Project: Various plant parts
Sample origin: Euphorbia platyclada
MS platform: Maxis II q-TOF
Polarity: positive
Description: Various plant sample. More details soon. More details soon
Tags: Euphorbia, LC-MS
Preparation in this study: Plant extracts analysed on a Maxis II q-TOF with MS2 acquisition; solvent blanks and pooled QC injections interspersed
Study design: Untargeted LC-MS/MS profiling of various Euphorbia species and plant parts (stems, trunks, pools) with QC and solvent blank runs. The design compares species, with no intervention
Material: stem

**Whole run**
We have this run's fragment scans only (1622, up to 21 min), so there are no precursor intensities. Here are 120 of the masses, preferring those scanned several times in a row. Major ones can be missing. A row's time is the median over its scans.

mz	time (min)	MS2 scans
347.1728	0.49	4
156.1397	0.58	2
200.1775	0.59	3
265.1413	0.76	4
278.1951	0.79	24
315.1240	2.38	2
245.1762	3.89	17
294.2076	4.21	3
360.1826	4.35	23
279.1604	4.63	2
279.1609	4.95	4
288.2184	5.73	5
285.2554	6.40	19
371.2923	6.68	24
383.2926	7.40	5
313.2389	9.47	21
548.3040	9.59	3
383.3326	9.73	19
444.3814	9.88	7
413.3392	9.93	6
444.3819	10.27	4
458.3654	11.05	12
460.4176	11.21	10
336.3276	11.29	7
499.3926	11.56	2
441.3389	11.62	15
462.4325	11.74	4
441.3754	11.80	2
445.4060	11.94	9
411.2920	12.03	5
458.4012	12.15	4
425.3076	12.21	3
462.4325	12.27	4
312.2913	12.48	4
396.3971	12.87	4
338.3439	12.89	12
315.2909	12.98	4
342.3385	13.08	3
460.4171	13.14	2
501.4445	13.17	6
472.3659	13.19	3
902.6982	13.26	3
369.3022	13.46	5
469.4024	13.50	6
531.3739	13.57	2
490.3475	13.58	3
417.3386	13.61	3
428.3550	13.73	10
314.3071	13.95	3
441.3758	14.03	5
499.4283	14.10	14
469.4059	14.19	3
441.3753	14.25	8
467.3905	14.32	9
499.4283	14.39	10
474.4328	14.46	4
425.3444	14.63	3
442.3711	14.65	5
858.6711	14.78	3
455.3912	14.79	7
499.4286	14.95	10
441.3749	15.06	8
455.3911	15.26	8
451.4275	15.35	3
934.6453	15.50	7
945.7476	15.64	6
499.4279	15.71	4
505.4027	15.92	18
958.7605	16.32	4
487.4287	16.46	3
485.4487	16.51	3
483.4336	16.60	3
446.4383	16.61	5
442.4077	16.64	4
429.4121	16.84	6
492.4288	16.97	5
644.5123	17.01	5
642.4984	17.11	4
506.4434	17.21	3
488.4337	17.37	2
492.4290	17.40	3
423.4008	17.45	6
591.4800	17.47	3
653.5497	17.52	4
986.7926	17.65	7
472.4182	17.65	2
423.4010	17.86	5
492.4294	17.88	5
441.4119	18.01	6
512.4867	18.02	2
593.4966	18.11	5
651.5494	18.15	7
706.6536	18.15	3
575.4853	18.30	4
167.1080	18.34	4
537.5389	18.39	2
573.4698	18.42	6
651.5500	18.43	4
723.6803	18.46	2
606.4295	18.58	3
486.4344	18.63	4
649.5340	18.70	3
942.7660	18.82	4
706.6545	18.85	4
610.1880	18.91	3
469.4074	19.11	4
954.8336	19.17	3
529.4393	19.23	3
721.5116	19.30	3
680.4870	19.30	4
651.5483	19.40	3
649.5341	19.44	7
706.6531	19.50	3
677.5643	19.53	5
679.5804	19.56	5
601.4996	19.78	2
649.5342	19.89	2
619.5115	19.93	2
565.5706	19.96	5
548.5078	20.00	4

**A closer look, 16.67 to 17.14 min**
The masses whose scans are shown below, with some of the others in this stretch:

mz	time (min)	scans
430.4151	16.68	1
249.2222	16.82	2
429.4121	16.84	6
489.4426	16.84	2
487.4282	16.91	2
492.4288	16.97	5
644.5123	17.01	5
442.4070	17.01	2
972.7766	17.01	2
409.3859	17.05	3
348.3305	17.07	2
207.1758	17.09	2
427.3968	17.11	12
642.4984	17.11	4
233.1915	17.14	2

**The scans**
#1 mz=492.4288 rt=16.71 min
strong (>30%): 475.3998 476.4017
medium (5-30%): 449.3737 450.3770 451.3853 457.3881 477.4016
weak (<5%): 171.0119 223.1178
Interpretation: Losses from the precursor: NH3 to 475.3998. Ranked ion formulas (unconfirmed): C27H58NO6+ 0.59. If C27H58NO6+: peaks explained: 475.3998 C27H55O6+, 457.3881 C27H53O5+, 450.3770 C24H52NO6+.

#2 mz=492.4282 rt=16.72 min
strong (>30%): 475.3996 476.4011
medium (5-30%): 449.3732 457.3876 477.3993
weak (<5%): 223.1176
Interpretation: Losses from the precursor: NH3 to 475.3996.

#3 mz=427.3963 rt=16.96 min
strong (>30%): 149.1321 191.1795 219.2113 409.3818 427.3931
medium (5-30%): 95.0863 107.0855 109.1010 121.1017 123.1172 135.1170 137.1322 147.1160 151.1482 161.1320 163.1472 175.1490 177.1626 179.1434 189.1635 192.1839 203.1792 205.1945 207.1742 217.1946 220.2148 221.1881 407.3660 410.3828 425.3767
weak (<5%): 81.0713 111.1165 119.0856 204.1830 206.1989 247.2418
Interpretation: Ion formula C30H51O+; adduct and structure open. A better scan would help confirm this. Confidence 0.94.
Assigned peaks:
  81.0713 C6H9+
  95.0863 C7H11+
  107.0855 C8H11+
  109.1010 C8H13+
  111.1165 C8H15+
  119.0856 C9H11+
  137.1322 C10H17+
  147.1160 C11H15+
  151.1482 C11H19+
  161.1320 C12H17+
  175.1490 C13H19+
  177.1626 C13H21+
  179.1434 C12H19O+
  189.1635 C14H21+
  205.1945 C15H25+
  207.1742 C14H23O+
  217.1946 C16H25+
  219.2113 C16H27+
  221.1881 C15H25O+
  247.2418 C18H31+
  409.3818 C30H49+ loss of H2O
  427.3931 C30H51O+ precursor

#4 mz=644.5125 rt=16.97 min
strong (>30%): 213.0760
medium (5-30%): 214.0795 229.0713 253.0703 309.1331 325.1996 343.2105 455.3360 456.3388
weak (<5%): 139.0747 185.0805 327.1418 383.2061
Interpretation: Ion formula probably C36H70NO8+. A better scan would help confirm this. Confidence 0.73.
Assigned peaks:
  213.0760 C10H13O5+
  229.0713 C10H13O6+
  253.0703 C12H13O6+
  309.1331 C16H21O6+
  325.1996 C18H29O5+
  343.2105 C18H31O6+
  455.3360 C26H47O6+

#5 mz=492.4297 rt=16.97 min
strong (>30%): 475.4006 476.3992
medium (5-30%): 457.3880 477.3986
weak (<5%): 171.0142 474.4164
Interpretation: Losses from the precursor: NH3 to 475.4006. Ranked ion formulas (unconfirmed): C27H58NO6+ 0.62. If C27H58NO6+: assigned ions: 476.3992 C26H54NO6+, 475.4006 C27H55O6+, 457.3880 C27H53O5+.

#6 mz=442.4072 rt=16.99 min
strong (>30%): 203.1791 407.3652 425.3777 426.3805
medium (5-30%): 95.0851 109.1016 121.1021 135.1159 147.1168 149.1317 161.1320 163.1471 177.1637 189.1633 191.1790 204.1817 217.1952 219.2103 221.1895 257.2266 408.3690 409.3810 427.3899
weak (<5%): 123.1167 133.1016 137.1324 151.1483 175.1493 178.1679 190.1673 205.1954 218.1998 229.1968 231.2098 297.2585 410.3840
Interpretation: Losses from the precursor: NH3 to 425.3777. Ranked ion formulas (unconfirmed): C30H52NO+ 0.80. Top candidate: [M+H]+ of C30H51NO. If C30H52NO+: assigned product ions: 425.3777 C30H49O+, 407.3652 C30H47+, 257.2266 C19H29+, 231.2098 C17H27+, 221.1895 C15H25O+, 219.2103 C16H27+, 217.1952 C16H25+, 205.1954 C15H25+, 189.1633 C14H21+, 177.1637 C13H21+, 175.1493 C13H19+, 161.1320 C12H17+, 147.1168 C11H15+, 137.1324 C10H17+, 133.1016 C10H13+, 109.1016 C8H13+, 95.0851 C7H11+.

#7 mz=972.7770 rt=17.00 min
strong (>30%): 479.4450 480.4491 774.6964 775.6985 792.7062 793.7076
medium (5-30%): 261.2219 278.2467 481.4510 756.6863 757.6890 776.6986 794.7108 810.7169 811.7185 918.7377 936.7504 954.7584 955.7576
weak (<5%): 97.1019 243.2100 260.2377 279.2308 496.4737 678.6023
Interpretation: Losses from the precursor: NH3 to 955.7576, C6H10O5 to 810.7169, C6H12O6 to 792.7062.

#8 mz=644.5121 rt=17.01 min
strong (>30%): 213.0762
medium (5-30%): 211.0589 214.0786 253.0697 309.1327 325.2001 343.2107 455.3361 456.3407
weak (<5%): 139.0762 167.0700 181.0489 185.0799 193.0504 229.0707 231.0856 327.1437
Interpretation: Ion C36H70NO8+, likely [M+NH4]+ of C36H66O8; structure open. A better scan would help confirm this. Confidence 0.71.
Assigned peaks:
  167.0700 C9H11O3+
  181.0489 C9H9O4+
  193.0504 C10H9O4+
  211.0589 C10H11O5+
  213.0762 C10H13O5+
  229.0707 C10H13O6+
  253.0697 C12H13O6+
  309.1327 C16H21O6+
  325.2001 C18H29O5+
  327.1437 C16H23O7+
  343.2107 C18H31O6+
  455.3361 C26H47O6+

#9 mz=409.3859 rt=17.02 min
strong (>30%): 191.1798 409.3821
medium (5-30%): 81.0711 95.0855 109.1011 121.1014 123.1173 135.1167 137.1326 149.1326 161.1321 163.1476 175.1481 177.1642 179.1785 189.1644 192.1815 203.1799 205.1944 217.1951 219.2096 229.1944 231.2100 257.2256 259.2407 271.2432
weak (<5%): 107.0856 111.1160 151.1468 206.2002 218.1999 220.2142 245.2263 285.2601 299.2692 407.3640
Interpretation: Ion formula C30H49+; adduct and structure open. A better scan would help confirm this. Confidence 0.95.
Assigned peaks:
  81.0711 C6H9+
  95.0855 C7H11+
  107.0856 C8H11+
  109.1011 C8H13+
  111.1160 C8H15+
  137.1326 C10H17+
  151.1468 C11H19+
  161.1321 C12H17+
  175.1481 C13H19+
  177.1642 C13H21+
  179.1785 C13H23+
  189.1644 C14H21+
  205.1944 C15H25+
  217.1951 C16H25+
  219.2096 C16H27+
  229.1944 C17H25+
  231.2100 C17H27+
  245.2263 C18H29+
  257.2256 C19H29+
  259.2407 C19H31+
  271.2432 C20H31+
  285.2601 C21H33+
  409.3821 C30H49+ precursor

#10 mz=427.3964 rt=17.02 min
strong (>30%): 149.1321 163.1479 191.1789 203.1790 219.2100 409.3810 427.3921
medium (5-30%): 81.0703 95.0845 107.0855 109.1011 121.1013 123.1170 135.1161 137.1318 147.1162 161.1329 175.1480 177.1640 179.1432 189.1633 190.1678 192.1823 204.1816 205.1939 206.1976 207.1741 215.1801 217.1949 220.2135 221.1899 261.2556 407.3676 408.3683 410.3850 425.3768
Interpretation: Ion formula C30H51O+; adduct and structure open. A better scan would help confirm this. Confidence 0.98.
Assigned peaks:
  81.0703 C6H9+
  95.0845 C7H11+
  107.0855 C8H11+
  109.1011 C8H13+
  137.1318 C10H17+
  147.1162 C11H15+
  161.1329 C12H17+
  175.1480 C13H19+
  177.1640 C13H21+
  179.1432 C12H19O+
  189.1633 C14H21+
  205.1939 C15H25+
  207.1741 C14H23O+
  215.1801 C16H23+
  217.1949 C16H25+
  219.2100 C16H27+
  221.1899 C15H25O+
  261.2556 C19H33+
  409.3810 C30H49+ loss of H2O
  427.3921 C30H51O+ precursor

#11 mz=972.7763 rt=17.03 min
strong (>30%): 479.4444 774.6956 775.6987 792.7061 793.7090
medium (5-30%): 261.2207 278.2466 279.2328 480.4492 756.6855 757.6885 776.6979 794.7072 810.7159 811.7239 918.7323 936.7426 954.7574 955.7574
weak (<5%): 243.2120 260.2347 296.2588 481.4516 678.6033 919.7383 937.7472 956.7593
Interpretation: Losses from the precursor: NH3 to 955.7574, C6H10O5 to 810.7159, C6H12O6 to 792.7061.

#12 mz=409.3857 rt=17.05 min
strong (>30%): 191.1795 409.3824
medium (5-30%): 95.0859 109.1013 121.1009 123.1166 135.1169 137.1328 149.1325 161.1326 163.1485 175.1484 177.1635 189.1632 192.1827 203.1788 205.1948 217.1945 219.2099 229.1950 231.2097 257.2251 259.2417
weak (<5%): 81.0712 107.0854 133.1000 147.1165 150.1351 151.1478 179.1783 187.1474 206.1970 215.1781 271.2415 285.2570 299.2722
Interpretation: Ion formula C30H49+; adduct and structure open. A better scan would help confirm this. Confidence 0.97.
Assigned peaks:
  81.0712 C6H9+
  95.0859 C7H11+
  107.0854 C8H11+
  109.1013 C8H13+
  133.1000 C10H13+
  137.1328 C10H17+
  147.1165 C11H15+
  151.1478 C11H19+
  161.1326 C12H17+
  175.1484 C13H19+
  177.1635 C13H21+
  179.1783 C13H23+
  187.1474 C14H19+
  189.1632 C14H21+
  205.1948 C15H25+
  215.1781 C16H23+
  217.1945 C16H25+
  219.2099 C16H27+
  229.1950 C17H25+
  231.2097 C17H27+
  257.2251 C19H29+
  259.2417 C19H31+
  271.2415 C20H31+
  285.2570 C21H33+
  299.2722 C22H35+
  409.3824 C30H49+ precursor

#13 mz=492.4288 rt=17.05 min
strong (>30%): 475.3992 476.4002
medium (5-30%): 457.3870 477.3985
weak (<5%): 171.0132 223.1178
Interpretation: Losses from the precursor: NH3 to 475.3992.

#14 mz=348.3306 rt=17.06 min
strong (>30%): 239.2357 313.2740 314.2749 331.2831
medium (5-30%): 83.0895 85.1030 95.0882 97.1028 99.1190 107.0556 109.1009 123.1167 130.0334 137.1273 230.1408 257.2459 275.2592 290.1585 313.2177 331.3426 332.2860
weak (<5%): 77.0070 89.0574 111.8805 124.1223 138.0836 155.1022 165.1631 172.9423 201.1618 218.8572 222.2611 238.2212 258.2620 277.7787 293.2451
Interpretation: Low-mass fragments fit 97.1028 C7H13+, 85.1030 C6H13+.

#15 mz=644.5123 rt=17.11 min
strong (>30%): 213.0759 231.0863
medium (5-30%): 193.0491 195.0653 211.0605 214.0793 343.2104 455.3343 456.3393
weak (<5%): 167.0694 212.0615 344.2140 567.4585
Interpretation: Ion C36H70NO8+, likely [M+NH4]+ of C36H66O8; structure open. A better scan would help confirm this. Confidence 0.72.
Assigned peaks:
  193.0491 C10H9O4+
  195.0653 C10H11O4+
  211.0605 C10H11O5+
  213.0759 C10H13O5+
  231.0863 C10H15O6+
  343.2104 C18H31O6+
  455.3343 C26H47O6+

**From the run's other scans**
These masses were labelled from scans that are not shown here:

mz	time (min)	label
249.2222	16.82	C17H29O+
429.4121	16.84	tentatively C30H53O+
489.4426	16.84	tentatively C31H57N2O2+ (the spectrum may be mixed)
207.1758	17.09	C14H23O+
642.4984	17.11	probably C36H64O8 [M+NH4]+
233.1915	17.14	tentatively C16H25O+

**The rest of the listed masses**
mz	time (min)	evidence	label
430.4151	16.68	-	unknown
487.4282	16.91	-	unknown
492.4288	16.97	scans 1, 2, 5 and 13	unknown
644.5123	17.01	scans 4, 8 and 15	probably C36H66O8 [M+NH4]+
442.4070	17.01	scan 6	unknown
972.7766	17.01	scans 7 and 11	unknown
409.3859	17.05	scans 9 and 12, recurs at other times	probably C30H49+ (perhaps background, or a peak's tail)
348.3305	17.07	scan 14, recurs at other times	unknown (perhaps background, or a peak's tail)
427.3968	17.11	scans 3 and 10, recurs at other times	probably C30H51O+ (perhaps background, or a peak's tail)